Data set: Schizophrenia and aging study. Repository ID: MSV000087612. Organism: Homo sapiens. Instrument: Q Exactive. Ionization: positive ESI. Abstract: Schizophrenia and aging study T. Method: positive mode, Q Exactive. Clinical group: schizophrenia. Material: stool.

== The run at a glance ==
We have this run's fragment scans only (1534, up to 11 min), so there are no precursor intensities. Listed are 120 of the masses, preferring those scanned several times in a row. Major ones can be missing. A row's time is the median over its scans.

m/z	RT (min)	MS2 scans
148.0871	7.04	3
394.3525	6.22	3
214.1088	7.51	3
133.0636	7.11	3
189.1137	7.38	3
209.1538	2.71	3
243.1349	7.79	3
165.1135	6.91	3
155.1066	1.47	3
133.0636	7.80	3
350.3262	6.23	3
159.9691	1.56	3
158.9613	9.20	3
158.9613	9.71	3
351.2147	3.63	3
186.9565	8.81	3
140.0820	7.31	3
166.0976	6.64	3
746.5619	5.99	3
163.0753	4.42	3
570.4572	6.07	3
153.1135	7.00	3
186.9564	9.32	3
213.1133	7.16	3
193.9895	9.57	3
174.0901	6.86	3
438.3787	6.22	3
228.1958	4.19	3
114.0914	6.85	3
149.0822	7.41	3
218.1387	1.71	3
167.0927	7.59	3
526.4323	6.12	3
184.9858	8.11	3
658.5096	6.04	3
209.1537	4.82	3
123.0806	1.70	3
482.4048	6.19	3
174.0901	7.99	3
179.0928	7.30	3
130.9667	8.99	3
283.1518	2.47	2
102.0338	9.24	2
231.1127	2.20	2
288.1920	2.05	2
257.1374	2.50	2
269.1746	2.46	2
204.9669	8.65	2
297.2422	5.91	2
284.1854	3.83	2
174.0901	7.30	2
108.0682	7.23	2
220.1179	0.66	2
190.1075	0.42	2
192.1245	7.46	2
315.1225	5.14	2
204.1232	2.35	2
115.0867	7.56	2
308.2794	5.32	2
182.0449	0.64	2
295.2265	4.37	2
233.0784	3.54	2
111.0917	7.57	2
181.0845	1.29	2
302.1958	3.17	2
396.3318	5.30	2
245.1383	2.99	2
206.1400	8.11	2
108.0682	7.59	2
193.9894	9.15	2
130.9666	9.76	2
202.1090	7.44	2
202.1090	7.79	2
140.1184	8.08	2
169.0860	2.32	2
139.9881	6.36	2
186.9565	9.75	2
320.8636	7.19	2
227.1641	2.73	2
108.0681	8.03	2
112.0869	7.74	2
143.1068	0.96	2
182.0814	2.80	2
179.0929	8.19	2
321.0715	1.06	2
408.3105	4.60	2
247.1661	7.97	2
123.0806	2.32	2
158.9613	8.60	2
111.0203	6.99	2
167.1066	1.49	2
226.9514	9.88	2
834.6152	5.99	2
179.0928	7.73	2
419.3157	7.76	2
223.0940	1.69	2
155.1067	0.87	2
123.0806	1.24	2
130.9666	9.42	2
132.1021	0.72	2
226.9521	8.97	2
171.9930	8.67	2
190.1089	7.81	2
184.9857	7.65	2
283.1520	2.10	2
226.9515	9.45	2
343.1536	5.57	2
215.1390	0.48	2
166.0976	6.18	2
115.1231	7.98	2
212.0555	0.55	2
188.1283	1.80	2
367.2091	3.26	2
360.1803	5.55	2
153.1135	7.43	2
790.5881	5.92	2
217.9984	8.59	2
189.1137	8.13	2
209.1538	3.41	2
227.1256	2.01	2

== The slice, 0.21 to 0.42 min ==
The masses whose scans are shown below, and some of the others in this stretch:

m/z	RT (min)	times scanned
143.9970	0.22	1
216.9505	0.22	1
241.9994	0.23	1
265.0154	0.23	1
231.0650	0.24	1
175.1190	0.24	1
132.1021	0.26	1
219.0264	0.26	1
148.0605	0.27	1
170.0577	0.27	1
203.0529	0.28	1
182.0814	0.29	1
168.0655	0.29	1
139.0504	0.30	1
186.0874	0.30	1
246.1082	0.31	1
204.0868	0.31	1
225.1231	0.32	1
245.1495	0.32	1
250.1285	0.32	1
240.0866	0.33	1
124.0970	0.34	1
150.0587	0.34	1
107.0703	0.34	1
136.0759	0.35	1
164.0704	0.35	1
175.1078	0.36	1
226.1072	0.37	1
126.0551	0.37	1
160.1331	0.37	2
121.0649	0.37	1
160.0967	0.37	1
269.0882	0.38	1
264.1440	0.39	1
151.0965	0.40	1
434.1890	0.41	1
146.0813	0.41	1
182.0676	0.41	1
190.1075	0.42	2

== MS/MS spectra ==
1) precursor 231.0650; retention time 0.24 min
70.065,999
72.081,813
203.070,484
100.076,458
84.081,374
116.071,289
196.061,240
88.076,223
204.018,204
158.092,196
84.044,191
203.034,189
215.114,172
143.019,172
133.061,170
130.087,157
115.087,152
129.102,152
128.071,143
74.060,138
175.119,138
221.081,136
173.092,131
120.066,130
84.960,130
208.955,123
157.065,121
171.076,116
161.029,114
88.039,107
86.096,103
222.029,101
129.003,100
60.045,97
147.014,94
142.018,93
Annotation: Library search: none. Formula: undetermined. Mass differences fit CO to 203.070, C2H4 to 203.034, C2H2O3 to 157.065. By mass alone: 128.071 C6H10NO2+, 120.066 C4H10NO3+, 116.071 C5H10NO2+, 115.087 C5H11N2O+, 100.076 C5H10NO+, 88.076 C4H10NO+, 88.039 C3H6NO2+, 86.096 C5H12N+, 84.081 C5H10N+, 84.044 C4H6NO+, 74.060 C3H8NO+, 72.081 C4H10N+, 70.065 C4H8N+, 60.045 C2H6NO+. Possible markers: 84.081 (lysine or pipecolate immonium), 84.044 (glutamate or glutamine fragment), 70.065 (proline immonium).

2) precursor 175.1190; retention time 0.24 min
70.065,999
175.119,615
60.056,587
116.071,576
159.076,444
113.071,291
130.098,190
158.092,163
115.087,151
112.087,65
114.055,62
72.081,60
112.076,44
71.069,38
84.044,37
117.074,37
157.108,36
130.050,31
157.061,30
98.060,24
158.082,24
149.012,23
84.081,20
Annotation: Formula C6H14N4O2, ion [M+H]+. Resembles Arginine (N=C(N)NCCCC(N)C(=O)O) but not peak for peak; possibly an isomer.
Fragment ions:
- 70.065 = C4H8N+
- 72.081 = C4H10N+
- 98.060 = C5H8NO+ (loss of CH7N3O)
- 112.087 = C5H10N3+ (loss of CH5NO2)
- 113.071 = C5H9N2O+ (loss of CH6N2O)
- 115.087 = C5H11N2O+ (loss of CH4N2O)
- 116.071 = C5H10NO2+ (loss of CH5N3)
- 130.098 = C5H12N3O+ (loss of CH3NO)
- 157.108 = C6H13N4O+ (loss of H2O)
- 158.092 = C6H12N3O2+ (loss of NH3)
- 175.119 = C6H15N4O2+ (precursor)

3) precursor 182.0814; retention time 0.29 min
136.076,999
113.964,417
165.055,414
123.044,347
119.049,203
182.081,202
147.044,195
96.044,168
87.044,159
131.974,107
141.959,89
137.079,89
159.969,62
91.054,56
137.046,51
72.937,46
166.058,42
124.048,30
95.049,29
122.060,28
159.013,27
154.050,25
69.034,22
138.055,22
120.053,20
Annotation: Tentatively Tyrosine, NC(Cc1ccc(O)cc1)C(=O)O (C9H11NO3, [M+H]+). (p = 0.68).
Fragment ions:
- 87.044 = C4H7O2+ (loss of C5H5NO)
- 91.054 = C7H7+ (loss of C2H5NO3)
- 96.044 = C5H6NO+ (loss of C4H6O2)
- 119.049 = C8H7O+ (loss of CH5NO2)
- 123.044 = C7H7O2+ (loss of C2H5NO)
- 136.076 = C8H10NO+ (loss of CH2O2)
- 147.044 = C9H7O2+ (loss of H2O + NH3)
- 165.055 = C9H9O3+ (loss of NH3)
- 182.081 = C9H12NO3+ (precursor)
Structure candidates for C9H11NO3 [M+H]+, most likely first:
- Tyrosine, NC(Cc1ccc(O)cc1)C(=O)O (0.68)
- not listed (0.32)

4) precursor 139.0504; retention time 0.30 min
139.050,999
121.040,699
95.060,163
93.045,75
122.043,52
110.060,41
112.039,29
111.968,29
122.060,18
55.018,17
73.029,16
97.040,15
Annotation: [M+H]+, C6H6N2O2, O=C(O)C=Cc1c[nH]cn1, Urocanic acid [level 2].
Fragment ions:
- 93.045 = C5H5N2+ (loss of CH2O2)
- 95.060 = C5H7N2+ (loss of CO2)
- 97.040 = C4H5N2O+ (loss of C2H2O)
- 121.040 = C6H5N2O+ (loss of H2O)
- 139.050 = C6H7N2O2+ (precursor)

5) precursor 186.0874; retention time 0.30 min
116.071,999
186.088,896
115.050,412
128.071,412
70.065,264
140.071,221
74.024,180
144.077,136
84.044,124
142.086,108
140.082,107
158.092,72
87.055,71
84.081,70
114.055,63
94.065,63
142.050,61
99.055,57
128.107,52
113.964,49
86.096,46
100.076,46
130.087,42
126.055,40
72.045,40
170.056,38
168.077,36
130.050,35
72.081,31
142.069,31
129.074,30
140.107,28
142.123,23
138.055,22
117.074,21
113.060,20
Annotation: Best ion formula, uncertain: C7H12N3O3+. (p = 0.81).
Fragment ions:
- 70.065 = C4H8N+
- 74.024 = C2H4NO2+
- 84.044 = C4H6NO+
- 84.081 = C5H10N+
- 86.096 = C5H12N+ (loss of C2N2O3)
- 87.055 = C3H7N2O+ (loss of C4H5NO2)
- 94.065 = C6H8N+ (loss of CH4N2O3)
- 99.055 = C4H7N2O+ (loss of C3H5NO2)
- 100.076 = C5H10NO+ (loss of C2H2N2O2)
- 114.055 = C5H8NO2+ (loss of C2H4N2O)
- 115.050 = C4H7N2O2+ (loss of C3H5NO)
- 116.071 = C5H10NO2+ (loss of C2H2N2O)
- 126.055 = C6H8NO2+ (loss of CH4N2O)
- 128.071 = C6H10NO2+ (loss of CH2N2O)
- 130.087 = C6H12NO2+ (loss of CN2O)
- 140.082 = C6H10N3O+ (loss of CH2O2)
- 142.050 = C6H8NO3+ (loss of CH4N2)
- 144.077 = C5H10N3O2+ (loss of C2H2O)
- 158.092 = C6H12N3O2+ (loss of CO)
- 186.088 = C7H12N3O3+ (precursor)

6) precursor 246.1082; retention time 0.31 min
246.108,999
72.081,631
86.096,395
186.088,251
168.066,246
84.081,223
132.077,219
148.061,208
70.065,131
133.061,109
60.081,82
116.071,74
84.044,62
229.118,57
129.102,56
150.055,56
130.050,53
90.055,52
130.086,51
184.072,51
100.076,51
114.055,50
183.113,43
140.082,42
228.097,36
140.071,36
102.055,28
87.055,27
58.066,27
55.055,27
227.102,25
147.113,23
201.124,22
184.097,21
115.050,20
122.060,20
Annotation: The ion is C9H16N3O5+. (p = 0.96).
Fragment ions:
- 55.055 = C4H7+
- 58.066 = C3H8N+
- 60.081 = C3H10N+
- 70.065 = C4H8N+
- 72.081 = C4H10N+
- 84.044 = C4H6NO+
- 84.081 = C5H10N+
- 86.096 = C5H12N+
- 87.055 = C3H7N2O+
- 90.055 = C3H8NO2+
- 100.076 = C5H10NO+
- 102.055 = C4H8NO2+
- 114.055 = C5H8NO2+
- 116.071 = C5H10NO2+
- 129.102 = C6H13N2O+
- 130.050 = C5H8NO3+
- 130.086 = C6H12NO2+
- 132.077 = C4H10N3O2+
- 133.061 = C4H9N2O3+
- 140.071 = C7H10NO2+
- 140.082 = C6H10N3O+
- 148.061 = C5H10NO4+ (loss of C4H6N2O)
- 150.055 = C8H8NO2+
- 168.066 = C8H10NO3+ (loss of CH6N2O2)
- 184.072 = C7H10N3O3+ (loss of C2H6O2)
- 186.088 = C7H12N3O3+ (loss of C2H4O2)
- 246.108 = C9H16N3O5+ (precursor)

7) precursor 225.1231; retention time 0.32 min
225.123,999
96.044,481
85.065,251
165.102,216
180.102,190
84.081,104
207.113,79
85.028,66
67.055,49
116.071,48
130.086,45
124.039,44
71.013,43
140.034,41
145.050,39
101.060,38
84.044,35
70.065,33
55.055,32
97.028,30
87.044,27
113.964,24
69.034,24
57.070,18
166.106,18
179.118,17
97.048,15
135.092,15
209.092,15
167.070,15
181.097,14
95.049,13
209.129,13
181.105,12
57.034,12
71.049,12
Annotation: The ion is C11H17N2O3+. (p = 0.99).
Fragment ions:
- 55.055 = C4H7+
- 67.055 = C5H7+
- 69.034 = C4H5O+
- 70.065 = C4H8N+
- 71.013 = C3H3O2+
- 84.044 = C4H6NO+
- 84.081 = C5H10N+
- 85.028 = C4H5O2+
- 85.065 = C5H9O+
- 87.044 = C4H7O2+
- 96.044 = C5H6NO+
- 97.028 = C5H5O2+
- 101.060 = C5H9O2+
- 116.071 = C5H10NO2+
- 124.039 = C6H6NO2+
- 130.086 = C6H12NO2+ (loss of C5H5NO)
- 140.034 = C6H6NO3+ (loss of C5H11N)
- 165.102 = C9H13N2O+ (loss of C2H4O2)
- 180.102 = C10H14NO2+ (loss of CH3NO)
- 207.113 = C11H15N2O2+ (loss of H2O)
- 225.123 = C11H17N2O3+ (precursor)

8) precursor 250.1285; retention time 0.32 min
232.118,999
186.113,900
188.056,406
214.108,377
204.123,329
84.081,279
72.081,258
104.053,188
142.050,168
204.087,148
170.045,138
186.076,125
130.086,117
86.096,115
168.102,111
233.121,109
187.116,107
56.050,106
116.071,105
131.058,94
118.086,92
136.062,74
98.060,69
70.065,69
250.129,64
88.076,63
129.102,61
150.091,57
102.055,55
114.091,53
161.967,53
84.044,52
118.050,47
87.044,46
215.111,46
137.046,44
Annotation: Ion C10H20NO6+, likely [M+H]+ of C10H19NO6; structure open. (p = 0.94). Class: Carboxylic acids and derivatives.
Fragment ions:
- 56.050 = C3H6N+
- 70.065 = C4H8N+
- 72.081 = C4H10N+
- 84.044 = C4H6NO+
- 84.081 = C5H10N+
- 86.096 = C5H12N+
- 87.044 = C4H7O2+
- 88.076 = C4H10NO+
- 98.060 = C5H8NO+
- 102.055 = C4H8NO2+
- 114.091 = C6H12NO+
- 116.071 = C5H10NO2+
- 118.050 = C4H8NO3+
- 118.086 = C5H12NO2+
- 130.086 = C6H12NO2+
- 150.091 = C9H12NO+
- 168.102 = C9H14NO2+
- 170.045 = C7H8NO4+
- 186.076 = C8H12NO4+
- 186.113 = C9H16NO3+ (loss of CH2O2 + H2O)
- 188.056 = C7H10NO5+
- 204.087 = C8H14NO5+ (loss of C2H6O)
- 204.123 = C9H18NO4+ (loss of CH2O2)
- 214.108 = C10H16NO4+ (loss of 2 H2O)
- 232.118 = C10H18NO5+ (loss of H2O)
- 250.129 = C10H20NO6+ (precursor)
Structure candidates for C10H19NO6 [M+H]+, most likely first:
- CC(C)C(NCC1(O)OCC(O)C1O)C(=O)O (in silico) (0.14)
- CC(C)C(NCC(=O)C(O)C(O)CO)C(=O)O (0.13)
- O=C(O)CCCCNCC1(O)OCC(O)C1O (0.04)
- not listed (0.69)

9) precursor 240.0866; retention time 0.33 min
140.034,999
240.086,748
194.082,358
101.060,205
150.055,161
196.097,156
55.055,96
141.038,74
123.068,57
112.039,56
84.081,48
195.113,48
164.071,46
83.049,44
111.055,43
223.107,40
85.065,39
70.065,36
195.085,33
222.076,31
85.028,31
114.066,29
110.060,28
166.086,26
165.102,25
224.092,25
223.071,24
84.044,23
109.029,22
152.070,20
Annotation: Ion C11H14NO5+, likely [M+H]+ of C11H13NO5; structure open. (p = 0.94). Class: Pyridines and derivatives.
Fragment ions:
- 55.055 = C4H7+
- 83.049 = C5H7O+
- 84.081 = C5H10N+
- 101.060 = C5H9O2+
- 112.039 = C5H6NO2+
- 140.034 = C6H6NO3+
- 150.055 = C8H8NO2+ (loss of C3H6O3)
- 164.071 = C9H10NO2+ (loss of C2H4O3)
- 194.082 = C10H12NO3+ (loss of CH2O2)
- 196.097 = C10H14NO3+ (loss of CO2)
- 240.086 = C11H14NO5+ (precursor)

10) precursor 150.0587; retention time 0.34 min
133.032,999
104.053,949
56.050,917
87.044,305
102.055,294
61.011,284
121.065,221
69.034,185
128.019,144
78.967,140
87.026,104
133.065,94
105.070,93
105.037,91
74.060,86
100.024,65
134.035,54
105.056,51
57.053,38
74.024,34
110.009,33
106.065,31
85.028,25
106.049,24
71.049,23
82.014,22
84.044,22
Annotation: Level 3: C5H11NO2S | [M+H]+ | Methionine or isomer | CSCCC(N)C(=O)O.
Fragment ions:
- 56.050 = C3H6N+ (loss of C2H6O2S)
- 61.011 = C2H5S+ (loss of C3H7NO2)
- 74.024 = C2H4NO2+ (loss of C3H8S)
- 74.060 = C3H8NO+ (loss of C2H4OS)
- 84.044 = C4H6NO+
- 85.028 = C4H5O2+
- 87.026 = C4H7S+ (loss of CH5NO2)
- 102.055 = C4H8NO2+ (loss of CH4S)
- 104.053 = C4H10NS+ (loss of CH2O2)
- 105.037 = C4H9OS+ (loss of CH3NO)
- 133.032 = C5H9O2S+ (loss of NH3)

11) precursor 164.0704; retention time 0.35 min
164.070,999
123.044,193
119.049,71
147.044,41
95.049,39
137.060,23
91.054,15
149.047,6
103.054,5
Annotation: Comes out with scan 3, and the two masses fit one molecule, C9H11NO3, as [M+H]+ there and [M+H-H2O]+ here. The ion is then C9H10NO2+.
Fragment ions:
- 91.054 = C7H7+ (loss of C2H3NO2)
- 95.049 = C6H7O+ (loss of C3H3NO)
- 119.049 = C8H7O+ (loss of CH3NO)
- 123.044 = C7H7O2+ (loss of C2H3N)
- 137.060 = C8H9O2+ (loss of HCN)
- 147.044 = C9H7O2+ (loss of NH3)
- 164.070 = C9H10NO2+ (precursor)

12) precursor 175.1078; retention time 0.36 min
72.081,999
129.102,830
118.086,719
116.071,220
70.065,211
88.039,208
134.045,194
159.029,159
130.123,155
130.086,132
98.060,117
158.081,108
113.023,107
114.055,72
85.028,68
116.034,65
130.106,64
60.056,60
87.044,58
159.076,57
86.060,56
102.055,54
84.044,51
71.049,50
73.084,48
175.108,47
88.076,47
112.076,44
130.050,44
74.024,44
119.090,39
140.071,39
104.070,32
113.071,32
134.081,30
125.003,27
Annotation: Level 3: C7H14N2O3 | [M+H]+ | Gly-Val or isomer | CC(C)C(NC(=O)CN)C(=O)O. Belongs to Carboxylic acids and derivatives.
Fragment ions:
- 70.065 = C4H8N+
- 72.081 = C4H10N+
- 84.044 = C4H6NO+ (loss of C3H9NO2)
- 87.044 = C4H7O2+ (loss of C3H8N2O)
- 98.060 = C5H8NO+ (loss of C2H7NO2)
- 104.070 = C4H10NO2+ (loss of C3H5NO)
- 113.071 = C5H9N2O+ (loss of C2H6O2)
- 114.055 = C5H8NO2+ (loss of C2H7NO)
- 116.071 = C5H10NO2+ (loss of C2H5NO)
- 118.086 = C5H12NO2+ (loss of C2H3NO)
- 129.102 = C6H13N2O+ (loss of CH2O2)
- 130.086 = C6H12NO2+ (loss of CH3NO)
- 159.076 = C6H11N2O3+ (loss of CH4)
- 175.108 = C7H15N2O3+ (precursor)

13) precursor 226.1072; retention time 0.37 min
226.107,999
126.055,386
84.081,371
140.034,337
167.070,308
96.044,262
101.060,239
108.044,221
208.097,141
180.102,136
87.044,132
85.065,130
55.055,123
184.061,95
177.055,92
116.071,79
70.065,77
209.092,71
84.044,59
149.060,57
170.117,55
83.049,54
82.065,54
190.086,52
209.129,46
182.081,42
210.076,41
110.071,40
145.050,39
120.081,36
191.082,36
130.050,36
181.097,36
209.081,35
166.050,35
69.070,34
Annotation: The ion is C11H16NO4+. (p = 0.99).
Fragment ions:
- 55.055 = C4H7+
- 69.070 = C5H9+
- 70.065 = C4H8N+
- 82.065 = C5H8N+
- 83.049 = C5H7O+
- 84.044 = C4H6NO+
- 84.081 = C5H10N+
- 85.065 = C5H9O+
- 87.044 = C4H7O2+
- 96.044 = C5H6NO+
- 101.060 = C5H9O2+
- 108.044 = C6H6NO+
- 116.071 = C5H10NO2+
- 120.081 = C8H10N+
- 126.055 = C6H8NO2+
- 130.050 = C5H8NO3+ (loss of C6H8O)
- 140.034 = C6H6NO3+ (loss of C5H10O)
- 145.050 = C6H9O4+ (loss of C5H7N)
- 149.060 = C9H9O2+ (loss of C2H7NO2)
- 166.050 = C8H8NO3+ (loss of C3H8O)
- 167.070 = C9H11O3+ (loss of C2H5NO)
- 170.117 = C9H16NO2+ (loss of C2O2)
- 177.055 = C10H9O3+
- 180.102 = C10H14NO2+ (loss of CH2O2)
- 182.081 = C9H12NO3+ (loss of C2H4O)
- 184.061 = C8H10NO4+ (loss of C3H6)
- 190.086 = C11H12NO2+ (loss of 2 H2O)
- 208.097 = C11H14NO3+ (loss of H2O)
- 209.081 = C11H13O4+ (loss of NH3)
- 210.076 = C10H12NO4+ (loss of CH4)
- 226.107 = C11H16NO4+ (precursor)

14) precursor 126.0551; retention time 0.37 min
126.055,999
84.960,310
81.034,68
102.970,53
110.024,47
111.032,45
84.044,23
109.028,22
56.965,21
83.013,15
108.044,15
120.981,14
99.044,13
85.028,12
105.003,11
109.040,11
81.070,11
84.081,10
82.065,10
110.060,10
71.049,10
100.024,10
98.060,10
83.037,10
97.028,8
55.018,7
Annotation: Best ion formula, uncertain: C6H8NO2+.

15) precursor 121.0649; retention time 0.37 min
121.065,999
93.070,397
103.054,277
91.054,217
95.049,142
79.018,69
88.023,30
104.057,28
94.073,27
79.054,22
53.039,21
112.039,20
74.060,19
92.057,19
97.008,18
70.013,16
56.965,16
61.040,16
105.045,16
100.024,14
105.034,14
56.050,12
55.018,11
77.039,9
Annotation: The ion is C8H9O+. (p = 1.00).
Fragment ions:
- 53.039 = C4H5+ (loss of C4H4O)
- 79.018 = C5H3O+ (loss of C3H6)
- 79.054 = C6H7+ (loss of C2H2O)
- 91.054 = C7H7+ (loss of CH2O)
- 93.070 = C7H9+ (loss of CO)
- 95.049 = C6H7O+ (loss of C2H2)
- 103.054 = C8H7+ (loss of H2O)
- 121.065 = C8H9O+ (precursor)

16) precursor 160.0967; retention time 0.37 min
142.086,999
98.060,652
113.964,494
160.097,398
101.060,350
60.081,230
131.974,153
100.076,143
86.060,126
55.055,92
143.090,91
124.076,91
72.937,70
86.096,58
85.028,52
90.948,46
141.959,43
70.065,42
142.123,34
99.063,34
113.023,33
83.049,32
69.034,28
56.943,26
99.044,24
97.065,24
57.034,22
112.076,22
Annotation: Ion C7H14NO3+, likely [M+H]+ of C7H13NO3; structure open. (p = 0.91).
Fragment ions:
- 55.055 = C4H7+
- 60.081 = C3H10N+
- 70.065 = C4H8N+ (loss of C3H6O3)
- 85.028 = C4H5O2+ (loss of C3H9NO)
- 86.060 = C4H8NO+ (loss of C3H6O2)
- 86.096 = C5H12N+ (loss of C2H2O3)
- 98.060 = C5H8NO+ (loss of C2H6O2)
- 100.076 = C5H10NO+ (loss of C2H4O2)
- 101.060 = C5H9O2+ (loss of C2H5NO)
- 124.076 = C7H10NO+ (loss of 2 H2O)
- 142.086 = C7H12NO2+ (loss of H2O)
- 160.097 = C7H14NO3+ (precursor)
Structure candidates for C7H13NO3 [M+H]+, most likely first:
- 1-(2,3-dihydroxypropyl)pyrrolidin-2-one, O=C1CCCN1CC(O)CO (in silico) (0.12)
- not listed (0.88)

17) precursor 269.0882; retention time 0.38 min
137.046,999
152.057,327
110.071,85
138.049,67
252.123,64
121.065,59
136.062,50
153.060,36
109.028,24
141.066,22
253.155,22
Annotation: Tentatively Inosine, O=c1nc[nH]c2c1ncn2C1OC(CO)C(O)C1O (C10H12N4O5, [M+H]+). (p = 0.68). Class: Purine nucleosides.
Fragment ions:
- 110.071 = C5H8N3+
- 121.065 = C8H9O+
- 137.046 = C5H5N4O+
Structure candidates for C10H12N4O5 [M+H]+, most likely first:
- Inosine, O=c1nc[nH]c2c1ncn2C1OC(CO)C(O)C1O (0.68)
- Allopurinol riboside, OCC1OC(n2ncc3c(O)ncnc32)C(O)C1O (0.04)
- not listed (0.28)

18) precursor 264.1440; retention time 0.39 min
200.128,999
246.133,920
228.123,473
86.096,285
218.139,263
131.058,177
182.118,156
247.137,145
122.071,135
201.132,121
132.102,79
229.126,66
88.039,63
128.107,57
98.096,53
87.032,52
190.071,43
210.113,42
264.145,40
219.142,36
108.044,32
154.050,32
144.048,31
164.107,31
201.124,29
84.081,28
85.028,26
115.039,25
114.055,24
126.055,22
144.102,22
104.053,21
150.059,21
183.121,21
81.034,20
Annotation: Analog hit: a known compound | CC(C)(C)C(N)C(=O)OCC(=O)C(O)C(O)C(O)CO | [M+H]+ | delta -30.0106 | -CH2O. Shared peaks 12, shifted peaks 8. Likely C11H21NO6, observed as [M+H]+. The formula is firmer than the structure.
Fragment ions:
- 84.081 = C5H10N+
- 85.028 = C4H5O2+
- 86.096 = C5H12N+
- 98.096 = C6H12N+
- 126.055 = C6H8NO2+
- 128.107 = C7H14NO+
- 132.102 = C6H14NO2+
- 144.102 = C7H14NO2+
- 164.107 = C10H14NO+
- 182.118 = C10H16NO2+
- 200.128 = C10H18NO3+ (loss of CH2O2 + H2O)
- 210.113 = C11H16NO3+ (loss of 3 H2O)
- 218.139 = C10H20NO4+ (loss of CH2O2)
- 228.123 = C11H18NO4+ (loss of 2 H2O)
- 246.133 = C11H20NO5+ (loss of H2O)
- 264.145 = C11H22NO6+ (precursor)

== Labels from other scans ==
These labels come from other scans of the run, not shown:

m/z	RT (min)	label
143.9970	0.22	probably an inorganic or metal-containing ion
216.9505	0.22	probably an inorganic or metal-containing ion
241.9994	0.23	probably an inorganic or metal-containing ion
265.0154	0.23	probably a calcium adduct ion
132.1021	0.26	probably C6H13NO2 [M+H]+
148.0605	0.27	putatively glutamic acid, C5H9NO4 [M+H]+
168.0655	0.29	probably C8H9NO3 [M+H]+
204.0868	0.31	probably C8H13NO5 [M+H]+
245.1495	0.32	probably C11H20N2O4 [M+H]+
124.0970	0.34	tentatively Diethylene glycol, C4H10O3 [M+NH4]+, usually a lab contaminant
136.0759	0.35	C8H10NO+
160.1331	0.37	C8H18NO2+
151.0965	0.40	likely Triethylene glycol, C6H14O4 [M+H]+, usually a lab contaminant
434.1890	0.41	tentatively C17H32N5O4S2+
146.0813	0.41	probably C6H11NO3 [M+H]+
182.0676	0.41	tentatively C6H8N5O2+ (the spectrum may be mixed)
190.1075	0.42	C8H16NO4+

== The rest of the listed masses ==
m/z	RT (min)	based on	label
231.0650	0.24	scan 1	no label
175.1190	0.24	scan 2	tentatively Arginine or an isomer, C6H14N4O2 [M+H]+
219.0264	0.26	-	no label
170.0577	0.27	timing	probably [M+K]+ of the molecule that gives 132.1021 (C6H13NO2)
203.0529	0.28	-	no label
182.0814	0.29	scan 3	tentatively Tyrosine, C9H11NO3 [M+H]+
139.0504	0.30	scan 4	putatively Urocanic acid, C6H6N2O2 [M+H]+
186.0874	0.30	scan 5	tentatively C7H12N3O3+
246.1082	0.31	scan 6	C9H16N3O5+
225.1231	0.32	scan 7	C11H17N2O3+
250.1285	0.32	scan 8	probably C10H19NO6 [M+H]+
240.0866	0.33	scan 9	probably C11H13NO5 [M+H]+
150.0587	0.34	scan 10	tentatively Methionine or an isomer, C5H11NO2S [M+H]+
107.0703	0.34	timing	probably [M+H]+ of the molecule that gives 124.0970 (tentatively Diethylene glycol), usually a lab contaminant
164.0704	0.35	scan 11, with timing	probably [M+H-H2O]+ of the molecule that gives 182.0814 (tentatively Tyrosine)
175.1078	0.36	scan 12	tentatively Gly-Val or an isomer, C7H14N2O3 [M+H]+
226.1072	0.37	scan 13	C11H16NO4+
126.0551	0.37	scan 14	tentatively C6H8NO2+
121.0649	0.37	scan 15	C8H9O+
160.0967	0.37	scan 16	probably C7H13NO3 [M+H]+
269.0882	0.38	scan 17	tentatively Inosine, C10H12N4O5 [M+H]+
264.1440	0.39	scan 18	probably C11H21NO6 [M+H]+

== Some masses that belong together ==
- At 0.26 min, 2 masses probably come from one molecule, C6H13NO2: 132.1021 [M+H]+ and 170.0577 [M+K]+.
- At 0.29 min, 2 masses probably come from one molecule, tentatively Tyrosine (C9H11NO3): 182.0814 [M+H]+ and 164.0704 [M+H-H2O]+.
- At 0.34 min, 2 masses probably come from one molecule, tentatively Diethylene glycol (C4H10O3), usually a lab contaminant: 124.0970 [M+NH4]+ and 107.0703 [M+H]+.